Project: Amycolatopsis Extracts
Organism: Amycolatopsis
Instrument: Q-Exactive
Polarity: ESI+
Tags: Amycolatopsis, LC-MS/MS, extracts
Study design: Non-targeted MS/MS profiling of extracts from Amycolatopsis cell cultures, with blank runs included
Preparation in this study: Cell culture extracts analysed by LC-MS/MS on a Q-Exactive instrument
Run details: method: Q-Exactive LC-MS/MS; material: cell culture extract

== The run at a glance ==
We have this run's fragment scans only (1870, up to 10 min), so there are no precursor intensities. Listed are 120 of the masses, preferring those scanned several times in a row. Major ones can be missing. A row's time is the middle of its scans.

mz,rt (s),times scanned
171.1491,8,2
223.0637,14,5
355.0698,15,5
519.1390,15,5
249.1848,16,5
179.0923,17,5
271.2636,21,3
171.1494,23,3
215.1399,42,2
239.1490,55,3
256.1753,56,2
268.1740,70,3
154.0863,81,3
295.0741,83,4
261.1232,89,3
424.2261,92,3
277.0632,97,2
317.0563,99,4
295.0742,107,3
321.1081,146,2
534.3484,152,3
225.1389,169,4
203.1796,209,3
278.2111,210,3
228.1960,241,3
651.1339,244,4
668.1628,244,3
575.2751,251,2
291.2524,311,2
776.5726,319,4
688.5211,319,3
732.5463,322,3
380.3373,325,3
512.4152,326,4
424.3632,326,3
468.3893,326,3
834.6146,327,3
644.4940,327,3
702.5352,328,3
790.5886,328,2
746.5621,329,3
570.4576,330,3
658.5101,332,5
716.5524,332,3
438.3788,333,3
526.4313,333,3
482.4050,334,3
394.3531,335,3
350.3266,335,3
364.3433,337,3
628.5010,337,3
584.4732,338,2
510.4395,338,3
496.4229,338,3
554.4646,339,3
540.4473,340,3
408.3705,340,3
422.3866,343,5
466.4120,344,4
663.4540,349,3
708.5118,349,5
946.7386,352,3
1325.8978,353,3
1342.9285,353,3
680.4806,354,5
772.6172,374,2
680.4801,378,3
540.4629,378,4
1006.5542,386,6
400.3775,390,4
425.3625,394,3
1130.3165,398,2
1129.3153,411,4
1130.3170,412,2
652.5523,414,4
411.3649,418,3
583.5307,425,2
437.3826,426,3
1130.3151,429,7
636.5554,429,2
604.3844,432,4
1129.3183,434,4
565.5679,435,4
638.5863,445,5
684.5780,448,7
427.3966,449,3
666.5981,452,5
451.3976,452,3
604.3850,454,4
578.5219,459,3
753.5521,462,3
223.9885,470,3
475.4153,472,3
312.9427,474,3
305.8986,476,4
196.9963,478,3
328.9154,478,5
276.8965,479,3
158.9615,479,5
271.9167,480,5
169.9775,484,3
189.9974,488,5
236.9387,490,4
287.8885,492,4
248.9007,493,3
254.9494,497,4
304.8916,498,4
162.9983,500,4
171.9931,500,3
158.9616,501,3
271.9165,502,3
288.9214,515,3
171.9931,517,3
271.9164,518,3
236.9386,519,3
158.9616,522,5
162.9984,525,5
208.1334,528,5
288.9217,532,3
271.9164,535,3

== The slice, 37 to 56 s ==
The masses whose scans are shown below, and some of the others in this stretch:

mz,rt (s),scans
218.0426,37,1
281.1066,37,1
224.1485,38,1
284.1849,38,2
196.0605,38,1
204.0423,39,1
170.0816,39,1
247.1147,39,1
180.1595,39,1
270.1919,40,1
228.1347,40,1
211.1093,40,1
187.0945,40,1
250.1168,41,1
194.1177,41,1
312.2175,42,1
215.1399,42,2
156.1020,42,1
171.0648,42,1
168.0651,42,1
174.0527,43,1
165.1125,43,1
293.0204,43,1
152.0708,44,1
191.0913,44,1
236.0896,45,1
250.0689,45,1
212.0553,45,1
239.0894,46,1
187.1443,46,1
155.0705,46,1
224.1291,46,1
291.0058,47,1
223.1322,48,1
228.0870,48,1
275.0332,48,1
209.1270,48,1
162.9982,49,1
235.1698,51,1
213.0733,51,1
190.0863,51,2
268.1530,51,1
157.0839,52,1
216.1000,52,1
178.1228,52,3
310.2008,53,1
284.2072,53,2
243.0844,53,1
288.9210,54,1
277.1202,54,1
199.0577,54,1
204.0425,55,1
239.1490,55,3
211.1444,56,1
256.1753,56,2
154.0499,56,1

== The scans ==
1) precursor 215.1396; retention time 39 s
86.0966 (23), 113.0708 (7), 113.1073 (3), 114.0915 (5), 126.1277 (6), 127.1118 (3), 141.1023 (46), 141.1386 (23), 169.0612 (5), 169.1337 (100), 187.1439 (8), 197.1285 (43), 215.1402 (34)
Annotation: Likely formula C10H18N2O3 ([M+H]+, ion C10H19N2O3+).
Peak assignments: 215.1402 C10H19N2O3+ precursor; 197.1285 C10H17N2O2+; 187.1439 C9H19N2O2+; 169.1337 C9H17N2O+; 141.1386 C8H17N2+; 141.1023 C7H13N2O+; 126.1277 C8H16N+; 114.0915 C6H12NO+; 113.0708 C5H9N2O+; 86.0966 C5H12N+
Candidates for C10H18N2O3 [M+H]+, with the chance of each: CC(C)CC1NC(=O)C(C(C)O)NC1=O 23%; 3-butan-2-yl-6-(1-hydroxyethyl)piperazine-2,5-dione, CCC(C)C1NC(=O)C(C(C)O)NC1=O (in silico) 10%; CC(C)CC1NC(C(C)C(=O)O)NC1=O 3%; not listed 64%

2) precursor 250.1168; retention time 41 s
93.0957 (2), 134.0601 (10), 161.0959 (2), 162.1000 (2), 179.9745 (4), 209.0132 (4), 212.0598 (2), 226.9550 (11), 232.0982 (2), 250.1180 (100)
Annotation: Composition C10H17N3NaO3+; not identified further. This ion alone may not settle the call.

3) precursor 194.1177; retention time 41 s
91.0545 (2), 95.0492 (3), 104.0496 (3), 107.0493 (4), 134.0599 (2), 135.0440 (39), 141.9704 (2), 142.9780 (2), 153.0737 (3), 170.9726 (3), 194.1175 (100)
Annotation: Composition C11H16NO2+; not identified further.
Peak assignments: 194.1175 C11H16NO2+ precursor; 135.0440 C8H7O2+; 134.0599 C8H8NO+; 107.0493 C7H7O+; 104.0496 C7H6N+; 95.0492 C6H7O+; 91.0545 C7H7+

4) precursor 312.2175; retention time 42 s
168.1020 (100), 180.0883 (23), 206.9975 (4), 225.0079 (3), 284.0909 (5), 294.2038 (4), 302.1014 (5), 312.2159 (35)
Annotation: Best ion formula, uncertain: C17H30NO4+.
Peak assignments: 312.2159 C17H30NO4+ precursor; 168.1020 C9H14NO2+

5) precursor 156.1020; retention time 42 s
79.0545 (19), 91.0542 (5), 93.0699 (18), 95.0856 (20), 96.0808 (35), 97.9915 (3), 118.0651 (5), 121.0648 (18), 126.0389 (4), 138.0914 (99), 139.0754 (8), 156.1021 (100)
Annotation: Composition C8H14NO2+; not identified further.
Peak assignments: 156.1021 C8H14NO2+ precursor; 139.0754 C8H11O2+; 138.0914 C8H12NO+; 121.0648 C8H9O+; 96.0808 C6H10N+; 95.0856 C7H11+; 93.0699 C7H9+; 91.0542 C7H7+; 79.0545 C6H7+

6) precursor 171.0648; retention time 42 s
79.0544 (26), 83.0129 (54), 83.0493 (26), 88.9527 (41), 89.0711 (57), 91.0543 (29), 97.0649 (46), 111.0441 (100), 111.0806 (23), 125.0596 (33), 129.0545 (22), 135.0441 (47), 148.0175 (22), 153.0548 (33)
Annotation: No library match. No confident formula. Mass differences fit 2 H2O to 135.0441, CH2O2 to 125.0596, C2H4O2 to 111.0441, C2H2O3 to 97.0649. Fragments with one fitting formula: 153.0548 C8H9O3+, 91.0543 C7H7+, 89.0711 C3H9N2O+, 83.0129 C4H3O2+, 79.0544 C6H7+.

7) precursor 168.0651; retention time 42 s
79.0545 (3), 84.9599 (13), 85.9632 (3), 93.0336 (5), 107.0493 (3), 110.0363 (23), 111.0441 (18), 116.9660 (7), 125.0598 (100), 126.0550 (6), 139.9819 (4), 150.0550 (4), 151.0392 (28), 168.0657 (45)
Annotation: Composition C8H10NO3+; not identified further.
Peak assignments: 168.0657 C8H10NO3+ precursor; 151.0392 C8H7O3+; 150.0550 C8H8NO2+; 126.0550 C6H8NO2+; 125.0598 C7H9O2+; 111.0441 C6H7O2+; 110.0363 C6H6O2+•; 93.0336 C6H5O+

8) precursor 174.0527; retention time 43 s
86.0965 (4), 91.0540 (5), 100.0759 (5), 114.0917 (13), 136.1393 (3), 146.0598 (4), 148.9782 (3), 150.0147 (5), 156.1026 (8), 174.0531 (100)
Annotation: Composition C8H9NNaO2+; not identified further. This ion alone may not settle the call.

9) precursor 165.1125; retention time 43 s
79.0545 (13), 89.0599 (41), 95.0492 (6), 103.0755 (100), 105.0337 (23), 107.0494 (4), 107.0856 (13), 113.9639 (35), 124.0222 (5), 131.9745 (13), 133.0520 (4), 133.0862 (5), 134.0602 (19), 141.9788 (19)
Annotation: [M+H]+ of C7H16O4; best candidate, uncertain: Triethylene glycol monomethyl ether, COCCOCCOCCO.
Peak assignments: 133.0862 C6H13O3+; 103.0755 C5H11O2+; 95.0492 C6H7O+; 89.0599 C4H9O2+; 79.0545 C6H7+
Candidates for C7H16O4 [M+H]+, with the chance of each: Triethylene glycol monomethyl ether, COCCOCCOCCO 58%; not listed 42%

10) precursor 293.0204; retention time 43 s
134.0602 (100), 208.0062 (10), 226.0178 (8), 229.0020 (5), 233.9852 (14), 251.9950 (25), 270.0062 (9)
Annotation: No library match. Formula candidates: C10H10N2NaO5S+, score 0.19.

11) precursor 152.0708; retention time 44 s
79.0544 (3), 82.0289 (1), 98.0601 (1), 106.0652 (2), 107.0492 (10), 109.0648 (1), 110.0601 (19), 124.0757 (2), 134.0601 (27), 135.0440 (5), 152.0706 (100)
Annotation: Likely formula C8H9NO2 ([M+H]+, ion C8H10NO2+).
Peak assignments: 152.0706 C8H10NO2+ precursor; 135.0440 C8H7O2+; 134.0601 C8H8NO+; 124.0757 C7H10NO+; 110.0601 C6H8NO+; 109.0648 C7H9O+; 107.0492 C7H7O+; 106.0652 C7H8N+; 98.0601 C5H8NO+; 79.0544 C6H7+

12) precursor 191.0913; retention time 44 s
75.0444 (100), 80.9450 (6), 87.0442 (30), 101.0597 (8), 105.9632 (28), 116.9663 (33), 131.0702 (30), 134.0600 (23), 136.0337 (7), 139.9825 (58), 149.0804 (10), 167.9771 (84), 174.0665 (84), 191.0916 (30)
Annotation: Best ion formula, uncertain: C8H15O5+.

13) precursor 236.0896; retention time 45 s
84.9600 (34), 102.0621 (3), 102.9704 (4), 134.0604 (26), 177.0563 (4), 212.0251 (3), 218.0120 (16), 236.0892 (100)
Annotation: Best ion formula, uncertain: C10H15NNaO4+. This ion alone may not settle the call.

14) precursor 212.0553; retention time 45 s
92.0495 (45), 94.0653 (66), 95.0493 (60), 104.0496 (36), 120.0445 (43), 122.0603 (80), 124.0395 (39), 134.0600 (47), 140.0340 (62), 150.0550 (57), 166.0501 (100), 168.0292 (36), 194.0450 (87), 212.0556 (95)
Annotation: Likely formula C9H9NO5 ([M+H]+, ion C9H10NO5+).
Peak assignments: 212.0556 C9H10NO5+ precursor; 194.0450 C9H8NO4+; 168.0292 C7H6NO4+; 166.0501 C8H8NO3+; 150.0550 C8H8NO2+; 140.0340 C6H6NO3+; 134.0600 C8H8NO+; 124.0395 C6H6NO2+; 122.0603 C7H8NO+; 120.0445 C7H6NO+; 104.0496 C7H6N+; 95.0493 C6H7O+; 94.0653 C6H8N+; 92.0495 C6H6N+
Candidates for C9H9NO5 [M+H]+, with the chance of each: DIMBOA, COc1ccc2c(c1)OC(O)C(=O)N2O 40%; O=CC(C(=O)O)=C1C=CNC(C(=O)O)C1 13%; Betalamic acid, O=CC=C1C=C(C(=O)O)NC(C(=O)O)C1 12%; O=C(O)C(=O)C=CC1=CNC(C(=O)O)C1 4%; not listed 31%

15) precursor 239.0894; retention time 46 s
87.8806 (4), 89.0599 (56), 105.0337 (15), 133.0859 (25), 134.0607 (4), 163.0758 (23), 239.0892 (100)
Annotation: [M+Na]+ of C10H16O5; best candidate, uncertain: Lactone G (AA-DEG), O=C1CCCCC(=O)OCCOCCO1. This ion alone may not settle the call.
Peak assignments: 239.0892 C10H16NaO5+ precursor; 163.0758 C10H11O2+; 133.0859 C6H13O3+; 105.0337 C7H5O+; 89.0599 C4H9O2+

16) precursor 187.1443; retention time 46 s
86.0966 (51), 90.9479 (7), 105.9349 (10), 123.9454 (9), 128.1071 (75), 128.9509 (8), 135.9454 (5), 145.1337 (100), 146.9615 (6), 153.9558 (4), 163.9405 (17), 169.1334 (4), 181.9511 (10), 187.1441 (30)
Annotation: [M+H]+ of N-(5-acetamidopentyl)acetamide (C9H18N2O2); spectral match. CC(=O)NCCCCCNC(C)=O.
Peak assignments: 187.1441 C9H19N2O2+ precursor; 169.1334 C9H17N2O+; 145.1337 C7H17N2O+; 128.1071 C7H14NO+; 86.0966 C5H12N+

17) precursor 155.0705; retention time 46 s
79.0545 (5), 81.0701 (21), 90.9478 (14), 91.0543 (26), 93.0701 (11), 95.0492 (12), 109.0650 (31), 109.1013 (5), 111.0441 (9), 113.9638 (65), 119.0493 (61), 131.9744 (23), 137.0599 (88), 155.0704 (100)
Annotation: Composition C8H11O3+; not identified further. Possibly formed in the source.
Peak assignments: 155.0704 C8H11O3+ precursor; 137.0599 C8H9O2+; 119.0493 C8H7O+; 111.0441 C6H7O2+; 109.0650 C7H9O+; 95.0492 C6H7O+; 93.0701 C7H9+; 91.0543 C7H7+; 81.0701 C6H9+; 79.0545 C6H7+

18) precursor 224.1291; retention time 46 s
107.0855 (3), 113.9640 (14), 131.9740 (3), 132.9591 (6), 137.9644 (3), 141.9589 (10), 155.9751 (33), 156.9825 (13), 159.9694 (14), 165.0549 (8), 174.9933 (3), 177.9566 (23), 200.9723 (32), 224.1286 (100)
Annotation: Best ion formula, uncertain: C12H18NO3+. This spectrum alone may not be enough to confirm it. Much of the strong signal is not assigned to this ion.

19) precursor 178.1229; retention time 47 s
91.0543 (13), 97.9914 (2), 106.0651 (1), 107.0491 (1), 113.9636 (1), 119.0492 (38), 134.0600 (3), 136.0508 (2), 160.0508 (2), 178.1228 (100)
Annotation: Composition C11H16NO+; not identified further.
Peak assignments: 178.1228 C11H16NO+ precursor; 134.0600 C8H8NO+; 119.0492 C8H7O+; 91.0543 C7H7+

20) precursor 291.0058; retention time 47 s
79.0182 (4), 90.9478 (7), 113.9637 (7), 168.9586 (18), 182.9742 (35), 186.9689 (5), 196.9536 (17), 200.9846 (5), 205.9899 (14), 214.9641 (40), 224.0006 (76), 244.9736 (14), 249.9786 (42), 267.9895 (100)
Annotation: Reads as inorganic or metal-containing ion.

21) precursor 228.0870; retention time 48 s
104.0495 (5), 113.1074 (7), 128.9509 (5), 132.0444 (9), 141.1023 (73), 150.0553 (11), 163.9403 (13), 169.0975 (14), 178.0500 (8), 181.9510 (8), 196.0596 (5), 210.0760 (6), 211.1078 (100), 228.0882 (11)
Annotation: Best ion formula, uncertain: C10H14NO5+. This spectrum alone may not be enough to confirm it. Much of the strong signal is not assigned to this ion.

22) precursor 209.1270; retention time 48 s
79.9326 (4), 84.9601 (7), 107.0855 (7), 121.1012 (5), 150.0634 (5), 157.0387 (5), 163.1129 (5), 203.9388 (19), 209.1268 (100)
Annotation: Elutes with scan 16, and the two masses fit one molecule, C9H18N2O2, as [M+H]+ there and [M+Na]+ here. Without that clue: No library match. No confident formula. Fragments with one fitting formula: 121.1012 C9H13+, 107.0855 C8H11+.

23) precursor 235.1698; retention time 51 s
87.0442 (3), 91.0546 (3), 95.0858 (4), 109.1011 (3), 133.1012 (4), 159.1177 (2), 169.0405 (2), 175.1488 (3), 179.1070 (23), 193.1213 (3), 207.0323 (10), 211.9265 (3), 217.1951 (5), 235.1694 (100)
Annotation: Best ion formula, uncertain: C15H23O2+.
Peak assignments: 235.1694 C15H23O2+ precursor; 193.1213 C12H17O2+; 179.1070 C11H15O2+; 175.1488 C13H19+; 159.1177 C12H15+; 133.1012 C10H13+; 109.1011 C8H13+; 95.0858 C7H11+; 91.0546 C7H7+; 87.0442 C4H7O2+

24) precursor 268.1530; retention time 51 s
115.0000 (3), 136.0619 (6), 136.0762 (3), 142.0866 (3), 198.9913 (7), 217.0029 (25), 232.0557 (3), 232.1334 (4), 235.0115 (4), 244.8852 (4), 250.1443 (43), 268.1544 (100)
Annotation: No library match. No confident formula. Fragments with one fitting formula: 142.0866 C7H12NO2+, 136.0762 C8H10NO+.

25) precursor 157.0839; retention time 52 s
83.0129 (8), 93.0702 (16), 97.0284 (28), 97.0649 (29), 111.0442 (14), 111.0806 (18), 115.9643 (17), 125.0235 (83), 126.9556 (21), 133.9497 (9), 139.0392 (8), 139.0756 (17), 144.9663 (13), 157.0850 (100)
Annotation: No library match. No confident formula. Fragments with one fitting formula: 83.0129 C4H3O2+.

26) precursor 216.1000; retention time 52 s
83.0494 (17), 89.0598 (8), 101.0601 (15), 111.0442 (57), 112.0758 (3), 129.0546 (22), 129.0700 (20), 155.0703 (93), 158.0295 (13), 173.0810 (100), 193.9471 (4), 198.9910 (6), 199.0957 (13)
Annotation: Best ion formula, uncertain: C11H15NNaO2+. This ion alone may not settle the call.
Peak assignments: 199.0957 C11H14NNaO+•; 173.0810 C9H12NNaO+•; 155.0703 C9H10NNa+•; 129.0700 C10H9+; 129.0546 C7H8NNa+•; 111.0442 C6H7O2+; 101.0601 C5H9O2+; 83.0494 C5H7O+

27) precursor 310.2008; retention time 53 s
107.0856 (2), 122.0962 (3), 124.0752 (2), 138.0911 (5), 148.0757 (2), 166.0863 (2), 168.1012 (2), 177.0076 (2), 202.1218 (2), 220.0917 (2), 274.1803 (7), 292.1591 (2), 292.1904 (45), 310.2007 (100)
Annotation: Composition C17H28NO4+; not identified further.
Peak assignments: 310.2007 C17H28NO4+ precursor; 292.1904 C17H26NO3+; 274.1803 C17H24NO2+; 166.0863 C9H12NO2+; 148.0757 C9H10NO+; 138.0911 C8H12NO+; 122.0962 C8H12N+
Candidates for C17H27NO4 [M+H]+, with the chance of each: Cyclizidine C, CC(C=CC1CC1)=CC1C(O)C(C)(O)C2C(O)C(O)CCN12 6%; CC(=CC=CCCO)CC1C(O)C(C)(O)C2C3OC3CCN12 (in silico) 5%; not listed 89%

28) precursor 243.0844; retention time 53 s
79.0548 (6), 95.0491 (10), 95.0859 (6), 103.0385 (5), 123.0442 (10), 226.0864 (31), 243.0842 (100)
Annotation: Likely formula C9H16O6 ([M+Na]+, ion C9H16NaO6+). This ion alone may not settle the call.
Peak assignments: 243.0842 C9H16NaO6+ precursor; 123.0442 C7H7O2+; 103.0385 C4H7O3+; 95.0859 C7H11+; 95.0491 C6H7O+; 79.0548 C6H7+

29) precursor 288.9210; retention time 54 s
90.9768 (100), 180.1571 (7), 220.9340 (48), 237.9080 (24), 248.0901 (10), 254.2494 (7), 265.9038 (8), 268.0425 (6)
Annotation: Reads as inorganic or metal-containing ion.

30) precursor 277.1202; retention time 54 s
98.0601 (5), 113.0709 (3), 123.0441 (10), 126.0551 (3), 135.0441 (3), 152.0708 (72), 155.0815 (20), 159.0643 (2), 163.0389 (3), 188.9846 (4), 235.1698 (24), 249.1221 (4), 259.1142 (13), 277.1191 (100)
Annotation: Likely JS-3, O=C1NC(Cc2ccc(O)c(O)c2)C(=O)N2CCCC12 or a close isomer (C14H16N2O4, [M+H]+).
Peak assignments: 277.1191 C14H17N2O4+ precursor; 249.1221 C13H17N2O3+; 155.0815 C7H11N2O2+; 152.0708 C8H10NO2+; 123.0441 C7H7O2+; 98.0601 C5H8NO+

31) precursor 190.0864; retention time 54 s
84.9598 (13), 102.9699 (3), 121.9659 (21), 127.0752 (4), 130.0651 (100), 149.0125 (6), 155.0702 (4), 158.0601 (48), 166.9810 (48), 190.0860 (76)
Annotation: Likely formula C11H11NO2 ([M+H]+, ion C11H12NO2+).
Peak assignments: 190.0860 C11H12NO2+ precursor; 158.0601 C10H8NO+; 130.0651 C9H8N+
Candidates for C11H11NO2 [M+H]+, with the chance of each: Indole-3-propionic acid, O=C(O)CCc1c[nH]c2ccccc12 18%; not listed 82%

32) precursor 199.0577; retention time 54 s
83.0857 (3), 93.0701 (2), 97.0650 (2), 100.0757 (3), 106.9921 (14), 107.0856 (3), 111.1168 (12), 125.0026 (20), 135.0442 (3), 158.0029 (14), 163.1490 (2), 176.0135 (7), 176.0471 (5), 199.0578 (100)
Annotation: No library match. No confident formula. Fragments with one fitting formula: 97.0650 C6H9O+.

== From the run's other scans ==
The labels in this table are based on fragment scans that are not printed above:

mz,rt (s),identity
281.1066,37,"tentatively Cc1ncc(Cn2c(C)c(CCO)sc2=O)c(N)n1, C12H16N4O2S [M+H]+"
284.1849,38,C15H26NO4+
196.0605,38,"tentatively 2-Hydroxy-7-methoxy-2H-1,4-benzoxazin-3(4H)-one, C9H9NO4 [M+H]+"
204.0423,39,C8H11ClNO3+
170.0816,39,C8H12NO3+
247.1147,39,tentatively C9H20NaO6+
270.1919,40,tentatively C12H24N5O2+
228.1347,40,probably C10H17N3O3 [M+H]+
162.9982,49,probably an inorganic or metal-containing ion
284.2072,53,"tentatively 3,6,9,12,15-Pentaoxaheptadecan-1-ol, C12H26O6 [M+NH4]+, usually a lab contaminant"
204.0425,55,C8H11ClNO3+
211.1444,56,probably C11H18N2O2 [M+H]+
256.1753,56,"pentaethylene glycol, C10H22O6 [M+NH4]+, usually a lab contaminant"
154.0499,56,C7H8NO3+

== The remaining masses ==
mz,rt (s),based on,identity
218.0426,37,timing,probably [M+Na]+ of the molecule that gives 196.0605 (C9H9NO4)
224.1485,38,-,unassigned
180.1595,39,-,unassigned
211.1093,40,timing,probably [M+H-NH3]+ of the molecule that gives 228.1347 (C10H17N3O3)
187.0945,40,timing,"probably [M+Na]+ of the molecule that gives 165.1125 (tentatively Triethylene glycol monomethyl ether), usually a lab contaminant"
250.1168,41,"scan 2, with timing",probably [M+Na]+ of the molecule that gives 228.1347 (C10H17N3O3)
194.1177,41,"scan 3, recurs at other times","C11H16NO2+ (perhaps background, or a peak's tail)"
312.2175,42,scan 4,tentatively C17H30NO4+
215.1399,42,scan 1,probably C10H18N2O3 [M+H]+
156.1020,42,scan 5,C8H14NO2+
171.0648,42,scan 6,unassigned
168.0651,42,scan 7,C8H10NO3+
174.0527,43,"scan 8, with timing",probably [M+Na]+ of the molecule that gives 152.0708 (C8H9NO2)
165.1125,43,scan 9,"tentatively Triethylene glycol monomethyl ether, C7H16O4 [M+H]+, usually a lab contaminant"
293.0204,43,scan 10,unassigned
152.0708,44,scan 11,probably C8H9NO2 [M+H]+
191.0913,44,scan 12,tentatively C8H15O5+
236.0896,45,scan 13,tentatively C10H15NNaO4+
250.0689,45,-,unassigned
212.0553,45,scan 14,probably C9H9NO5 [M+H]+
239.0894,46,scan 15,"tentatively Lactone G (AA-DEG), C10H16O5 [M+Na]+, usually a lab contaminant"
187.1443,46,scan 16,"putatively N-(5-acetamidopentyl)acetamide, C9H18N2O2 [M+H]+"
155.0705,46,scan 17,C8H11O3+
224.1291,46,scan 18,tentatively C12H18NO3+ (the spectrum may be mixed)
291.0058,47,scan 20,probably an inorganic or metal-containing ion
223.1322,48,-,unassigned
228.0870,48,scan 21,tentatively C10H14NO5+ (the spectrum may be mixed)
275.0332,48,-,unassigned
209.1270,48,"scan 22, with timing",probably [M+Na]+ of the molecule that gives 187.1443 (putatively N-(5-acetamidopentyl)acetamide)
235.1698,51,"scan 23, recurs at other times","tentatively C15H23O2+ (perhaps background, or a peak's tail)"
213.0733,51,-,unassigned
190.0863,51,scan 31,probably C11H11NO2 [M+H]+
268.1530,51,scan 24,unassigned
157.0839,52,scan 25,unassigned
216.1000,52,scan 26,tentatively C11H15NNaO2+
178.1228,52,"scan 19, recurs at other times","C11H16NO+ (perhaps background, or a peak's tail)"
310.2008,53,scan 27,C17H28NO4+
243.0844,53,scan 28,probably C9H16O6 [M+Na]+
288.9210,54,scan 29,probably an inorganic or metal-containing ion
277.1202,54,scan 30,"likely JS-3 or an isomer, C14H16N2O4 [M+H]+"
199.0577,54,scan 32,unassigned
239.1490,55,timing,"probably [M+H]+ of the molecule that gives 256.1753 (pentaethylene glycol), usually a lab contaminant"

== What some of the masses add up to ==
- At 38 s, 2 masses probably come from one molecule, tentatively 2-Hydroxy-7-methoxy-2H-1,4-benzoxazin-3(4H)-one (C9H9NO4): 196.0605 [M+H]+ and 218.0426 [M+Na]+.
- At 40 s, 3 masses probably come from one molecule, C10H17N3O3: 228.1347 [M+H]+, 250.1168 [M+Na]+ and 211.1093 [M+H-NH3]+.
- At 43 s, 2 masses probably come from one molecule, tentatively Triethylene glycol monomethyl ether (C7H16O4), usually a lab contaminant: 165.1125 [M+H]+ and 187.0945 [M+Na]+.
- At 44 s, 2 masses probably come from one molecule, C8H9NO2: 152.0708 [M+H]+ and 174.0527 [M+Na]+.
- At 46 s, 2 masses probably come from one molecule, putatively N-(5-acetamidopentyl)acetamide (C9H18N2O2): 187.1443 [M+H]+ and 209.1270 [M+Na]+.
- At 56 s, 2 masses probably come from one molecule, pentaethylene glycol (C10H22O6), usually a lab contaminant: 256.1753 [M+NH4]+ and 239.1490 [M+H]+.